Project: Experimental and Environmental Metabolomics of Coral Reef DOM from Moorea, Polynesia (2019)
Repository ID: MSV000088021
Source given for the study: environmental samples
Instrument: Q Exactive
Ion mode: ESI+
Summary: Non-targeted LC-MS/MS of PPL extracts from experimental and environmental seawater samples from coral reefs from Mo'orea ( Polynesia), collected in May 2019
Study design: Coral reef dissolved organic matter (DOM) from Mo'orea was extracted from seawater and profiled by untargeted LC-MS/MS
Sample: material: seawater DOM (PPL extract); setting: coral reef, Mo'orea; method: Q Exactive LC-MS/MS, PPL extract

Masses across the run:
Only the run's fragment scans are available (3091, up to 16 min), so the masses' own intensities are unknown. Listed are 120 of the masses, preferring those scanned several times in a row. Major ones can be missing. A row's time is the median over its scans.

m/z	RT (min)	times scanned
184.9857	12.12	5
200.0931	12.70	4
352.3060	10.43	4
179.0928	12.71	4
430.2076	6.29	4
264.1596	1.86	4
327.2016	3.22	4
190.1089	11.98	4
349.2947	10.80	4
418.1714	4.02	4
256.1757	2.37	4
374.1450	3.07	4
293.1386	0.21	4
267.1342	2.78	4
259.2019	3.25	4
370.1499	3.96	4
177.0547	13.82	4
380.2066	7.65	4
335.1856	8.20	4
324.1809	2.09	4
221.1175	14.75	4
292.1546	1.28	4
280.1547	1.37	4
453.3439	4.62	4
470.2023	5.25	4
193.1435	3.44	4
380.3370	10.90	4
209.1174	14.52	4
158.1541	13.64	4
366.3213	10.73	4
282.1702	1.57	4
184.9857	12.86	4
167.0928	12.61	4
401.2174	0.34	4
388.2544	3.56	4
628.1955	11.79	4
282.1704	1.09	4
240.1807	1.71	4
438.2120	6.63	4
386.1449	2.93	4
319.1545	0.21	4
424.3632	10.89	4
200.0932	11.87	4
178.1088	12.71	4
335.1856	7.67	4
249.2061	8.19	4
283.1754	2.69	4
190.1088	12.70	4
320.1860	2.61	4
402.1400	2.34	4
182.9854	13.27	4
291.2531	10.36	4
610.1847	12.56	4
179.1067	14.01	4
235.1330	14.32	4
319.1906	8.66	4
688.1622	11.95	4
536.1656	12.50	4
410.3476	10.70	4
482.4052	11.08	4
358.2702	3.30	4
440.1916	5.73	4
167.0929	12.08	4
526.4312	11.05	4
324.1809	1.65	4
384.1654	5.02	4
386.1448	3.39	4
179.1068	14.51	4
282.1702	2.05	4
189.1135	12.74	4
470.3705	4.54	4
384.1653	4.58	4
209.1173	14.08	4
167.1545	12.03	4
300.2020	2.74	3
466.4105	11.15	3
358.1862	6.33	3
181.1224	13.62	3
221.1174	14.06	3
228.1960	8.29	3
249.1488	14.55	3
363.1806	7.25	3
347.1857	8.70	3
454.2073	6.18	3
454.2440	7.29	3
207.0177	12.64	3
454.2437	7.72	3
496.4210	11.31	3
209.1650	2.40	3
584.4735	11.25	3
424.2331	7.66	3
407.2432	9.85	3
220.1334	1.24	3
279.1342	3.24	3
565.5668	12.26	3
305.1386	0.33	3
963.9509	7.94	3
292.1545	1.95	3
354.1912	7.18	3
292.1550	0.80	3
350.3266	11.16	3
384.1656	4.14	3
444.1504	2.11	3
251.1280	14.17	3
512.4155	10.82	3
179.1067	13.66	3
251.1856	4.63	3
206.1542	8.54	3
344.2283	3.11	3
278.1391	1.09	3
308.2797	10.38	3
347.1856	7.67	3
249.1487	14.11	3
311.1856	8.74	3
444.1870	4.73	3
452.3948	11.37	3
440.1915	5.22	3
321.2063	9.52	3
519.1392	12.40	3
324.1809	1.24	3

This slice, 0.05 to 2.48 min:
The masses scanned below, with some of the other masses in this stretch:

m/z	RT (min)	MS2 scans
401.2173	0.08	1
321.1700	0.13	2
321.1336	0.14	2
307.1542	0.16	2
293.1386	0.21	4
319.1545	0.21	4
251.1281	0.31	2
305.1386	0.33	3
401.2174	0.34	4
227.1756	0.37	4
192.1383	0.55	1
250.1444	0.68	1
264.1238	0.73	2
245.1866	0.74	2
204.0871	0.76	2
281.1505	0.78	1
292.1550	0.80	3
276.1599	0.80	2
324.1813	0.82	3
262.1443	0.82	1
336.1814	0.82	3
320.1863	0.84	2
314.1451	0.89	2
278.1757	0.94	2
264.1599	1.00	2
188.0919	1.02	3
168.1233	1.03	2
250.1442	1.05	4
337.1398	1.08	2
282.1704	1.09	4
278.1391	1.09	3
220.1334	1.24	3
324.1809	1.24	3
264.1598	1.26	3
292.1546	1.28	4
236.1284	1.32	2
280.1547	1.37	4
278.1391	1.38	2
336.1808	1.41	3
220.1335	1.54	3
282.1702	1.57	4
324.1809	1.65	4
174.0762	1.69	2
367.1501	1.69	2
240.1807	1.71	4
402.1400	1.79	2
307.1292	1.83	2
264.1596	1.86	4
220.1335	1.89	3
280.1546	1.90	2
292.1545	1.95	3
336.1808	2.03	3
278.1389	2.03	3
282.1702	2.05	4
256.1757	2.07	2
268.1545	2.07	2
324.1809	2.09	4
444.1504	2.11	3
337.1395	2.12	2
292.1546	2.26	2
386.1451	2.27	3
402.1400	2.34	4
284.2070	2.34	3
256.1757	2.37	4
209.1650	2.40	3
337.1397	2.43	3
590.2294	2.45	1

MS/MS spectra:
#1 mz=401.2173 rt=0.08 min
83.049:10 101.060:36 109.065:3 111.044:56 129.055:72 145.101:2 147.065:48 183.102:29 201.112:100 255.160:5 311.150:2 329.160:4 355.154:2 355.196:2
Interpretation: The ion is C20H33O8+. Estimated probability 1.00. Likely class: Carboxylic acids and derivatives.
Assigned peaks: 83.049 C5H7O+ | 101.060 C5H9O2+ | 111.044 C6H7O2+ | 129.055 C6H9O3+ | 147.065 C6H11O4+ | 183.102 C10H15O3+ | 201.112 C10H17O4+ | 255.160 C14H23O4+

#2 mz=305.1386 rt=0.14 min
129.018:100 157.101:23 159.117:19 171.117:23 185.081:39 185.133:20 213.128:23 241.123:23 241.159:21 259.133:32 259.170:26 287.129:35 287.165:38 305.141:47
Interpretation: The ion is C17H21O5+. Estimated probability 0.99.
Assigned peaks: 129.018 C5H5O4+ | 157.101 C12H13+ | 159.117 C12H15+ | 171.117 C13H15+ | 185.081 C9H13O4+ | 185.133 C14H17+ | 213.128 C15H17O+ (C2H4O4 lost) | 241.123 C16H17O2+ (CH2O2 + H2O lost) | 259.133 C16H19O3+ (CH2O2 lost) | 305.141 C17H21O5+ (precursor)

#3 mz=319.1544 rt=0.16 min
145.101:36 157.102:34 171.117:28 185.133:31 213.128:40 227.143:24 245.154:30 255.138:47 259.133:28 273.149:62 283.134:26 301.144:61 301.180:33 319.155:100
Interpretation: The ion is C18H23O5+. Estimated probability 1.00.
Assigned peaks: 145.101 C11H13+ | 157.102 C12H13+ | 171.117 C13H15+ | 185.133 C14H17+ | 213.128 C15H17O+ | 227.143 C16H19O+ (C2H4O4 lost) | 245.154 C16H21O2+ (C2H2O3 lost) | 255.138 C17H19O2+ (CH2O2 + H2O lost) | 259.133 C16H19O3+ (C2H4O2 lost) | 273.149 C17H21O3+ (CH2O2 lost) | 283.134 C18H19O3+ (2 H2O lost) | 301.144 C18H21O4+ (H2O lost) | 319.155 C18H23O5+ (precursor)

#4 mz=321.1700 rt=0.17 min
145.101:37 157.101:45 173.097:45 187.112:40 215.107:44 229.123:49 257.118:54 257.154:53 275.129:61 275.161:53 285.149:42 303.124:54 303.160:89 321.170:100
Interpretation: The ion is C18H25O5+. Estimated probability 1.00.
Assigned peaks: 145.101 C11H13+ | 157.101 C12H13+ | 173.097 C12H13O+ | 187.112 C13H15O+ | 215.107 C14H15O2+ | 229.123 C15H17O2+ (C3H8O3 lost) | 257.118 C16H17O3+ | 257.154 C17H21O2+ (CH2O2 + H2O lost) | 275.129 C16H19O4+ (C2H6O lost) | 285.149 C18H21O3+ (2 H2O lost) | 303.160 C18H23O4+ (H2O lost) | 321.170 C18H25O5+ (precursor)

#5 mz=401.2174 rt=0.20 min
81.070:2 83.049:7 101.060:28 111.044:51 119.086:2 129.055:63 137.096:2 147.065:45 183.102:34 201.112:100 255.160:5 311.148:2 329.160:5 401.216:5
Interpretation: The ion is C20H33O8+. Estimated probability 1.00. Likely class: Carboxylic acids and derivatives.
Assigned peaks: 83.049 C5H7O+ | 101.060 C5H9O2+ | 111.044 C6H7O2+ | 129.055 C6H9O3+ | 147.065 C6H11O4+ | 183.102 C10H15O3+ | 201.112 C10H17O4+ | 255.160 C14H23O4+ | 329.160 C16H25O7+ (C4H8O lost) | 401.216 C20H33O8+ (precursor)

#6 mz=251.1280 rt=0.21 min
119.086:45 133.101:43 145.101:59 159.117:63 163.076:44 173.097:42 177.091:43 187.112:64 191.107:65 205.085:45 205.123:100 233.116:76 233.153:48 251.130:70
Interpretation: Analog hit: Dihydroartemisinin | CC1CCC2C(C)C(O)OC3OC4(C)CCC1C32OO4 | [M+H-2H2O]+ | delta +1.9793 | +O -CH2. Ion formula C14H19O4+. The scaffold is a hypothesis.
Assigned peaks: 119.086 C9H11+ | 133.101 C10H13+ | 145.101 C11H13+ | 163.076 C10H11O2+ (C4H8O2 lost) | 173.097 C12H13O+ (C2H6O3 lost) | 177.091 C11H13O2+ (C3H6O2 lost) | 187.112 C13H15O+ (CH2O2 + H2O lost) | 191.107 C12H15O2+ (C2H4O2 lost) | 205.123 C13H17O2+ (CH2O2 lost) | 233.116 C14H17O3+ (H2O lost) | 251.130 C14H19O4+ (precursor)

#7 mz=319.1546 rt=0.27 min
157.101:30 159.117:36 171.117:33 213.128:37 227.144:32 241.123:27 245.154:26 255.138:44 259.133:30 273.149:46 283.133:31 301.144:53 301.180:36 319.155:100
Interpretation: The ion is C18H23O5+. Estimated probability 1.00.
Assigned peaks: 157.101 C12H13+ | 159.117 C12H15+ | 171.117 C13H15+ | 213.128 C15H17O+ | 227.144 C16H19O+ (C2H4O4 lost) | 241.123 C16H17O2+ (C2H6O3 lost) | 245.154 C16H21O2+ (C2H2O3 lost) | 255.138 C17H19O2+ (CH2O2 + H2O lost) | 259.133 C16H19O3+ (C2H4O2 lost) | 273.149 C17H21O3+ (CH2O2 lost) | 283.133 C18H19O3+ (2 H2O lost) | 301.144 C18H21O4+ (H2O lost) | 319.155 C18H23O5+ (precursor)

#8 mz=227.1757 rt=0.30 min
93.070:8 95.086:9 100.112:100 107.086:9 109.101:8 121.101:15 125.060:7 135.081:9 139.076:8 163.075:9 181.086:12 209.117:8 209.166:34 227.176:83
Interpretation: Ion formula probably C12H23N2O2+. Estimated probability 0.84.
Assigned peaks: 93.070 C7H9+ | 95.086 C7H11+ | 100.112 C6H14N+ | 107.086 C8H11+ | 109.101 C8H13+ | 121.101 C9H13+ | 125.060 C7H9O2+ | 135.081 C9H11O+ | 139.076 C8H11O2+ (C4H12N2 lost) | 209.166 C12H21N2O+ (H2O lost) | 227.176 C12H23N2O2+ (precursor)

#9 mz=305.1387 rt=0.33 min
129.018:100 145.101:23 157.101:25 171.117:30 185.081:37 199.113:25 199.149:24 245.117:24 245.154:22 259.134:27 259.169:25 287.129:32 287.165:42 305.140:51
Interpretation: The ion is C17H21O5+. Estimated probability 0.99.
Assigned peaks: 129.018 C5H5O4+ | 145.101 C11H13+ | 157.101 C12H13+ | 171.117 C13H15+ | 185.081 C9H13O4+ | 199.113 C14H15O+ | 199.149 C15H19+ | 245.117 C15H17O3+ (C2H4O2 lost) | 259.134 C16H19O3+ (CH2O2 lost) | 305.140 C17H21O5+ (precursor)

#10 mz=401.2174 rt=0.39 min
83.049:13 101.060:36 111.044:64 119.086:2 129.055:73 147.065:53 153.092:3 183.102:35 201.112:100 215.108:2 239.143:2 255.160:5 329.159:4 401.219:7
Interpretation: The ion is C20H33O8+. Estimated probability 1.00.
Assigned peaks: 83.049 C5H7O+ | 101.060 C5H9O2+ | 111.044 C6H7O2+ | 129.055 C6H9O3+ | 147.065 C6H11O4+ | 183.102 C10H15O3+ | 201.112 C10H17O4+ | 255.160 C14H23O4+ | 401.219 C20H33O8+ (precursor)

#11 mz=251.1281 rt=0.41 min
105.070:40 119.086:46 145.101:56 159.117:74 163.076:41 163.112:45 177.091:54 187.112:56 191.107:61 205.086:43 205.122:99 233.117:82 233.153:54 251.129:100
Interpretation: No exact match. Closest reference: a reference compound, CC(C(=O)O)=C1CCC2(C)CCC(=O)C(C)C2C1=O ([M+H]+ 265.1434), shifted by -14.0157 (-CH2). Formula C14H18O4, [M+H]+. The formula is firmer than the structure.
Assigned peaks: 105.070 C8H9+ | 119.086 C9H11+ | 145.101 C11H13+ | 159.117 C12H15+ (C2H4O4 lost) | 163.076 C10H11O2+ (C4H8O2 lost) | 163.112 C11H15O+ (C3H4O3 lost) | 177.091 C11H13O2+ (C3H6O2 lost) | 187.112 C13H15O+ (CH2O2 + H2O lost) | 191.107 C12H15O2+ (C2H4O2 lost) | 205.122 C13H17O2+ (CH2O2 lost) | 233.117 C14H17O3+ (H2O lost) | 251.129 C14H19O4+ (precursor)

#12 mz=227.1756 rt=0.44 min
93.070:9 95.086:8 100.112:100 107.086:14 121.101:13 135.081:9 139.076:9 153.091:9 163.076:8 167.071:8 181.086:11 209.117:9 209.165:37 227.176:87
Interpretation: The ion is C12H23N2O2+. Estimated probability 0.97.
Assigned peaks: 93.070 C7H9+ | 95.086 C7H11+ | 100.112 C6H14N+ | 107.086 C8H11+ | 121.101 C9H13+ | 135.081 C9H11O+ | 139.076 C8H11O2+ (C4H12N2 lost) | 153.091 C9H13O2+ (C3H10N2 lost) | 209.165 C12H21N2O+ (H2O lost) | 227.176 C12H23N2O2+ (precursor)

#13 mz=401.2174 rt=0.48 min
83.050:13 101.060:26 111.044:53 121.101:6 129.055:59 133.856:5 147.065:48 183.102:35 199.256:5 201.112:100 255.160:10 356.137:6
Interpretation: The ion is C20H33O8+. Estimated probability 1.00. Likely class: Carboxylic acids and derivatives.
Assigned peaks: 83.050 C5H7O+ | 101.060 C5H9O2+ | 111.044 C6H7O2+ | 121.101 C9H13+ | 129.055 C6H9O3+ | 147.065 C6H11O4+ | 183.102 C10H15O3+ | 201.112 C10H17O4+ | 255.160 C14H23O4+

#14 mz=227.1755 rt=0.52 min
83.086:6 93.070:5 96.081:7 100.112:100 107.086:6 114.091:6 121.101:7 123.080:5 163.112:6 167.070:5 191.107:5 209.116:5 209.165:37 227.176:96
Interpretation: The ion is C12H23N2O2+. Estimated probability 0.94.
Assigned peaks: 83.086 C6H11+ | 93.070 C7H9+ | 96.081 C6H10N+ | 100.112 C6H14N+ | 107.086 C8H11+ | 114.091 C6H12NO+ | 121.101 C9H13+ | 123.080 C8H11O+ | 163.112 C11H15O+ | 209.165 C12H21N2O+ (H2O lost) | 227.176 C12H23N2O2+ (precursor)

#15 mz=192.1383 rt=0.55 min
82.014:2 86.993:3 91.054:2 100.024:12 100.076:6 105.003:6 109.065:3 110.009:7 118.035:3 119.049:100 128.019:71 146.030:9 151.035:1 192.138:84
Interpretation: The ion is C12H18NO+. Estimated probability 1.00. Likely class: Benzene and substituted derivatives.
Assigned peaks: 100.076 C5H10NO+ (C7H8 lost) | 119.049 C8H7O+ (C4H11N lost) | 192.138 C12H18NO+ (precursor)

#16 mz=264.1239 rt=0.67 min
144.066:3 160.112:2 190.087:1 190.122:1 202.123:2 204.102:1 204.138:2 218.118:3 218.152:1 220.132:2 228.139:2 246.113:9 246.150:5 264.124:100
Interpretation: The ion is C14H18NO4+. Estimated probability 1.00.
Assigned peaks: 144.066 C6H10NO3+ | 160.112 C11H14N+ | 190.087 C11H12NO2+ (C3H6O2 lost) | 190.122 C12H16NO+ (C2H2O3 lost) | 202.123 C13H16NO+ (CH2O3 lost) | 204.102 C12H14NO2+ (C2H4O2 lost) | 218.118 C13H16NO2+ (CH2O2 lost) | 220.132 C13H18NO2+ (CO2 lost) | 246.113 C14H16NO3+ (H2O lost) | 264.124 C14H18NO4+ (precursor)

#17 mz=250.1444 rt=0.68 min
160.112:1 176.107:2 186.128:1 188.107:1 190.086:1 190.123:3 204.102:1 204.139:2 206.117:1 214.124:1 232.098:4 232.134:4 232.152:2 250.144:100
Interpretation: The ion is C14H20NO3+. Estimated probability 0.95.
Assigned peaks: 160.112 C11H14N+ (C3H6O3 lost) | 176.107 C11H14NO+ (C3H6O2 lost) | 186.128 C13H16N+ (CH2O2 + H2O lost) | 188.107 C12H14NO+ (C2H6O2 lost) | 190.086 C11H12NO2+ (C3H8O lost) | 190.123 C12H16NO+ (C2H4O2 lost) | 204.102 C12H14NO2+ (C2H6O lost) | 204.139 C13H18NO+ (CH2O2 lost) | 206.117 C12H16NO2+ (C2H4O lost) | 232.134 C14H18NO2+ (H2O lost) | 250.144 C14H20NO3+ (precursor)

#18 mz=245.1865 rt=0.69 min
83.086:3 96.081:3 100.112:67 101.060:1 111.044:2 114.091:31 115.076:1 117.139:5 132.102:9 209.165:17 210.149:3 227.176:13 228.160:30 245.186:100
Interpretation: C12H25N2O3+; most likely C12H24N2O3 as [M+H]+. No structure assigned. Estimated probability 0.99.
Chance of each structure for C12H24N2O3 [M+H]+: 6-(6-aminohexylamino)-6-oxohexanoic acid, NCCCCCCNC(=O)CCCCC(=O)O (in silico) 0.09 | N-(6-aminohexanoyl)-6-aminohexanoic acid, NCCCCCC(=O)NCCCCCC(=O)O 0.04 | other 0.87
Assigned peaks: 83.086 C6H11+ | 96.081 C6H10N+ | 100.112 C6H14N+ | 114.091 C6H12NO+ | 117.139 C6H17N2+ | 132.102 C6H14NO2+ | 209.165 C12H21N2O+ (2 H2O lost) | 210.149 C12H20NO2+ (H2O + NH3 lost) | 227.176 C12H23N2O2+ (H2O lost) | 228.160 C12H22NO3+ (NH3 lost) | 245.186 C12H25N2O3+ (precursor)

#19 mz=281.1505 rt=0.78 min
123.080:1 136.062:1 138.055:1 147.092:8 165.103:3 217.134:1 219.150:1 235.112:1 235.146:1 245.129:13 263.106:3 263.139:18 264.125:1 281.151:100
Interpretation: The ion is C14H21N2O4+. Estimated probability 0.99.
Assigned peaks: 123.080 C8H11O+ | 138.055 C7H8NO2+ | 147.092 C9H11N2+ | 165.103 C9H13N2O+ | 217.134 C13H17N2O+ (CH2O2 + H2O lost) | 245.129 C14H17N2O2+ (2 H2O lost) | 263.139 C14H19N2O3+ (H2O lost) | 281.151 C14H21N2O4+ (precursor)

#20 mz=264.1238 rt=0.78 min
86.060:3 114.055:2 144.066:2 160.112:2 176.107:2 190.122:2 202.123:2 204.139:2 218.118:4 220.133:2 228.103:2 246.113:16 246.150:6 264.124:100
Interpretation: The ion is C14H18NO4+. Estimated probability 1.00.
Assigned peaks: 86.060 C4H8NO+ | 114.055 C5H8NO2+ | 144.066 C6H10NO3+ | 160.112 C11H14N+ | 176.107 C11H14NO+ (C3H4O3 lost) | 190.122 C12H16NO+ (C2H2O3 lost) | 202.123 C13H16NO+ (CH2O3 lost) | 218.118 C13H16NO2+ (CH2O2 lost) | 220.133 C13H18NO2+ (CO2 lost) | 246.113 C14H16NO3+ (H2O lost) | 264.124 C14H18NO4+ (precursor)

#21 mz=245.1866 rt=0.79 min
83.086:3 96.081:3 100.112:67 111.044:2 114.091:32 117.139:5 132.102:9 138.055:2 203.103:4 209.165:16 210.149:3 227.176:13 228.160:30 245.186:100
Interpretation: C12H25N2O3+; most likely C12H24N2O3 as [M+H]+. No structure assigned. Estimated probability 0.98.
Chance of each structure for C12H24N2O3 [M+H]+: 6-(6-aminohexylamino)-6-oxohexanoic acid, NCCCCCCNC(=O)CCCCC(=O)O (in silico) 0.09 | N-(6-aminohexanoyl)-6-aminohexanoic acid, NCCCCCC(=O)NCCCCCC(=O)O 0.04 | other 0.87
Assigned peaks: 83.086 C6H11+ | 96.081 C6H10N+ | 100.112 C6H14N+ | 114.091 C6H12NO+ | 117.139 C6H17N2+ | 132.102 C6H14NO2+ | 209.165 C12H21N2O+ (2 H2O lost) | 210.149 C12H20NO2+ (H2O + NH3 lost) | 227.176 C12H23N2O2+ (H2O lost) | 228.160 C12H22NO3+ (NH3 lost) | 245.186 C12H25N2O3+ (precursor)

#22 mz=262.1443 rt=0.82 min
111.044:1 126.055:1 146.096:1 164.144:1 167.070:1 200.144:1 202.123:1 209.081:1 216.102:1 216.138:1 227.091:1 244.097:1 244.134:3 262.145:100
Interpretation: The ion is C15H20NO3+. Estimated probability 0.98.
Chance of each structure: O=C1C=C2C(CCN3C(=O)CC4CCCCC243)CO1 as [M+H]+ 0.15 | O=C1C=C2CCN3C(=O)CC4CCCCC43C2CO1 as [M+H]+ 0.04 | O=C1CC2C(CO)(CCN3C(=O)CC4CCCCC423)O1 as [M+H-H2O]+ 0.04 | other 0.77
Assigned peaks: 111.044 C6H7O2+ | 126.055 C6H8NO2+ | 146.096 C10H12N+ | 164.144 C11H18N+ (C4H2O3 lost) | 167.070 C9H11O3+ (C6H9N lost) | 200.144 C14H18N+ (CH2O3 lost) | 202.123 C13H16NO+ (C2H4O2 lost) | 216.102 C13H14NO2+ (C2H6O lost) | 216.138 C14H18NO+ (CH2O2 lost) | 244.134 C15H18NO2+ (H2O lost) | 262.145 C15H20NO3+ (precursor)

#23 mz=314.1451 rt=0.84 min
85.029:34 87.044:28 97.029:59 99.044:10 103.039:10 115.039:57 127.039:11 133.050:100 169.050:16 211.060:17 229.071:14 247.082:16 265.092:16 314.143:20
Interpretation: C11H24NO9+; most likely C11H20O9 as [M+NH4]+. No structure assigned. Estimated probability 0.98. Likely class: Organooxygen compounds.
Assigned peaks: 85.029 C4H5O2+ | 87.044 C4H7O2+ | 97.029 C5H5O2+ | 99.044 C5H7O2+ | 103.039 C4H7O3+ | 115.039 C5H7O3+ | 127.039 C6H7O3+ | 133.050 C5H9O4+ | 169.050 C8H9O4+ | 211.060 C10H11O5+ | 229.071 C10H13O6+ | 247.082 C10H15O7+ | 265.092 C10H17O8+ | 314.143 C11H24NO9+ (precursor)

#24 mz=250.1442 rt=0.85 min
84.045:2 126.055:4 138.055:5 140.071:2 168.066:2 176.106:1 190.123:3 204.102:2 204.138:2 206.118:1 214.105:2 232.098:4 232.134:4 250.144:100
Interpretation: The ion is C14H20NO3+. Estimated probability 0.99.
Assigned peaks: 84.045 C4H6NO+ | 126.055 C6H8NO2+ | 138.055 C7H8NO2+ | 140.071 C7H10NO2+ | 168.066 C8H10NO3+ (C6H10 lost) | 176.106 C11H14NO+ (C3H6O2 lost) | 190.123 C12H16NO+ (C2H4O2 lost) | 204.102 C12H14NO2+ (C2H6O lost) | 204.138 C13H18NO+ (CH2O2 lost) | 206.118 C12H16NO2+ (C2H4O lost) | 232.134 C14H18NO2+ (H2O lost) | 250.144 C14H20NO3+ (precursor)

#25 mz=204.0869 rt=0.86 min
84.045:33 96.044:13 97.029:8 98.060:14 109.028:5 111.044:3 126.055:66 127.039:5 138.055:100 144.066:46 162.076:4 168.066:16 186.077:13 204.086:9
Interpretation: Neutral formula C8H15NO6 ([M+H-H2O]+); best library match N-acetylglucosamine, SMILES CC(O)=NC1C(O)OC(CO)C(O)C1O. Could also be N-Acetyl-D-Mannosamine (CC(=O)NC(C=O)C(O)C(O)C(O)CO).
Assigned peaks: 84.045 C4H6NO+ | 96.044 C5H6NO+ | 97.029 C5H5O2+ | 98.060 C5H8NO+ | 109.028 C6H5O2+ | 126.055 C6H8NO2+ (C2H6O3 lost) | 127.039 C6H7O3+ (C2H7NO2 lost) | 138.055 C7H8NO2+ | 144.066 C6H10NO3+ (C2H4O2 lost) | 162.076 C6H12NO4+ (C2H2O lost) | 168.066 C8H10NO3+ (2 H2O lost) | 186.077 C8H12NO4+ (H2O lost) | 204.086 C8H14NO5+ (precursor)

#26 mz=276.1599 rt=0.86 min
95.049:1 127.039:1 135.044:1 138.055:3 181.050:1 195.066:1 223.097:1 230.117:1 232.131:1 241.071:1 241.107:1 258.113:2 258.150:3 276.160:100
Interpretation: The ion is C16H22NO3+. Estimated probability 0.91.
Assigned peaks: 95.049 C6H7O+ | 127.039 C6H7O3+ | 135.044 C8H7O2+ | 138.055 C7H8NO2+ | 230.117 C14H16NO2+ (C2H6O lost) | 258.150 C16H20NO2+ (H2O lost) | 276.160 C16H22NO3+ (precursor)

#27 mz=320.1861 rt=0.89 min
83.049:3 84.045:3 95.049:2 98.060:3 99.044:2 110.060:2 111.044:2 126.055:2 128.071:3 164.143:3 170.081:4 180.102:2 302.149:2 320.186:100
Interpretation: The ion is C18H26NO4+. Estimated probability 0.99.
Assigned peaks: 83.049 C5H7O+ | 84.045 C4H6NO+ | 95.049 C6H7O+ | 98.060 C5H8NO+ | 99.044 C5H7O2+ | 110.060 C6H8NO+ | 111.044 C6H7O2+ | 126.055 C6H8NO2+ | 128.071 C6H10NO2+ | 164.143 C11H18N+ | 170.081 C8H12NO3+ | 180.102 C10H14NO2+ | 320.186 C18H26NO4+ (precursor)

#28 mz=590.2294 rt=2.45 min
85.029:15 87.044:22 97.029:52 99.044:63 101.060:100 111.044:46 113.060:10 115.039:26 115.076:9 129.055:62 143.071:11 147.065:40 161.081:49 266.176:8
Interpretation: Ion formula probably C22H40NO17+. Estimated probability 0.75.
Assigned peaks: 85.029 C4H5O2+ | 87.044 C4H7O2+ | 97.029 C5H5O2+ | 99.044 C5H7O2+ | 101.060 C5H9O2+ | 111.044 C6H7O2+ | 113.060 C6H9O2+ | 115.039 C5H7O3+ | 115.076 C6H11O2+ | 129.055 C6H9O3+ | 143.071 C7H11O3+ | 147.065 C6H11O4+ | 161.081 C7H13O4+ | 266.176 C15H24NO3+

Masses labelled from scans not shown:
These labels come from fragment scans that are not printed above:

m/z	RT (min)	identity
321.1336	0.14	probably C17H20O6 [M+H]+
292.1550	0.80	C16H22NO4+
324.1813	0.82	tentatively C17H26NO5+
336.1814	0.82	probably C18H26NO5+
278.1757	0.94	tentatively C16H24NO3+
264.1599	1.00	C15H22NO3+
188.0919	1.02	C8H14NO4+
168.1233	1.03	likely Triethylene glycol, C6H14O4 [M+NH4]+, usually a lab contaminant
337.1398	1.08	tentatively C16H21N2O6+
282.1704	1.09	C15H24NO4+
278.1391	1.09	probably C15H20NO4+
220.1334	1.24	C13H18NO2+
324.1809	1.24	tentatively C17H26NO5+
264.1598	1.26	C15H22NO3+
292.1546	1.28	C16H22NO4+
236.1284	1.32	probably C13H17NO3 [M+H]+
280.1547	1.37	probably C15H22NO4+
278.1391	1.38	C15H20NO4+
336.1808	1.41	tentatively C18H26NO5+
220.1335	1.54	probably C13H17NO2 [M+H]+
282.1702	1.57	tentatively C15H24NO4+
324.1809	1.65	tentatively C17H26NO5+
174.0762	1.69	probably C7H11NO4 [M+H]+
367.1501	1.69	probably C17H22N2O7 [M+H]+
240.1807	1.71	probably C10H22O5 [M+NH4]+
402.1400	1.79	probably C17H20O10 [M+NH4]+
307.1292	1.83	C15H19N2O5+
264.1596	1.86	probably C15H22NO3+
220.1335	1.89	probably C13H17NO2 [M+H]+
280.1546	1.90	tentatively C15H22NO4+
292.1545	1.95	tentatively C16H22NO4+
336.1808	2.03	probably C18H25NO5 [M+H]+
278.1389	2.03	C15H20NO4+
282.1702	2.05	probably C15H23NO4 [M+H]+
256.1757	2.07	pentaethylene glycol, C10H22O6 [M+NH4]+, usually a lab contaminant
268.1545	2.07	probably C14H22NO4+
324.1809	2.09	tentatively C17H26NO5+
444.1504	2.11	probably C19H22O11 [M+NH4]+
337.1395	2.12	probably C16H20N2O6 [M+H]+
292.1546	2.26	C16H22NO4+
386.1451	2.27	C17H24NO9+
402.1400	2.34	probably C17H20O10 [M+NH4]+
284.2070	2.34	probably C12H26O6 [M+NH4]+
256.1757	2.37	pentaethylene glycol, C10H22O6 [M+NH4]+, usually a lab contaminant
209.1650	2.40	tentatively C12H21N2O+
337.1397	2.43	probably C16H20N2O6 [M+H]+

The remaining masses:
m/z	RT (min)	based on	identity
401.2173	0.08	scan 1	C20H33O8+
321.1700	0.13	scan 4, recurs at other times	C18H25O5+ (perhaps background, or a peak's tail)
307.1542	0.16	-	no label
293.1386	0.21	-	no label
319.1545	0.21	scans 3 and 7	C18H23O5+
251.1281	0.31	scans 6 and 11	probably C14H18O4 [M+H]+
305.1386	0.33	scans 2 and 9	C17H21O5+
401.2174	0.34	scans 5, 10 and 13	C20H33O8+
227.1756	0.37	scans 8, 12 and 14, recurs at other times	tentatively C12H23N2O2+ (perhaps background, or a peak's tail)
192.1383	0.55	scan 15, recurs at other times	C12H18NO+ (perhaps background, or a peak's tail)
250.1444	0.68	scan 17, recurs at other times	C14H20NO3+ (perhaps background, or a peak's tail)
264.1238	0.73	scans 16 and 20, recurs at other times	C14H18NO4+ (perhaps background, or a peak's tail)
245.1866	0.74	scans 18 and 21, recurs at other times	probably C12H24N2O3 [M+H]+ (perhaps background, or a peak's tail)
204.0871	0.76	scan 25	putatively N-acetylglucosamine or an isomer, C8H15NO6 [M+H-H2O]+
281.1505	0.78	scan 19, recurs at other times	C14H21N2O4+ (perhaps background, or a peak's tail)
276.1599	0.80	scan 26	C16H22NO3+
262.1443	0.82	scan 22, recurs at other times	C15H20NO3+ (perhaps background, or a peak's tail)
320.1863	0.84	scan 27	C18H26NO4+
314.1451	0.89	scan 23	probably C11H20O9 [M+NH4]+
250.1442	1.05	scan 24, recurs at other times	C14H20NO3+ (perhaps background, or a peak's tail)
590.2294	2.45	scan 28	tentatively C22H40NO17+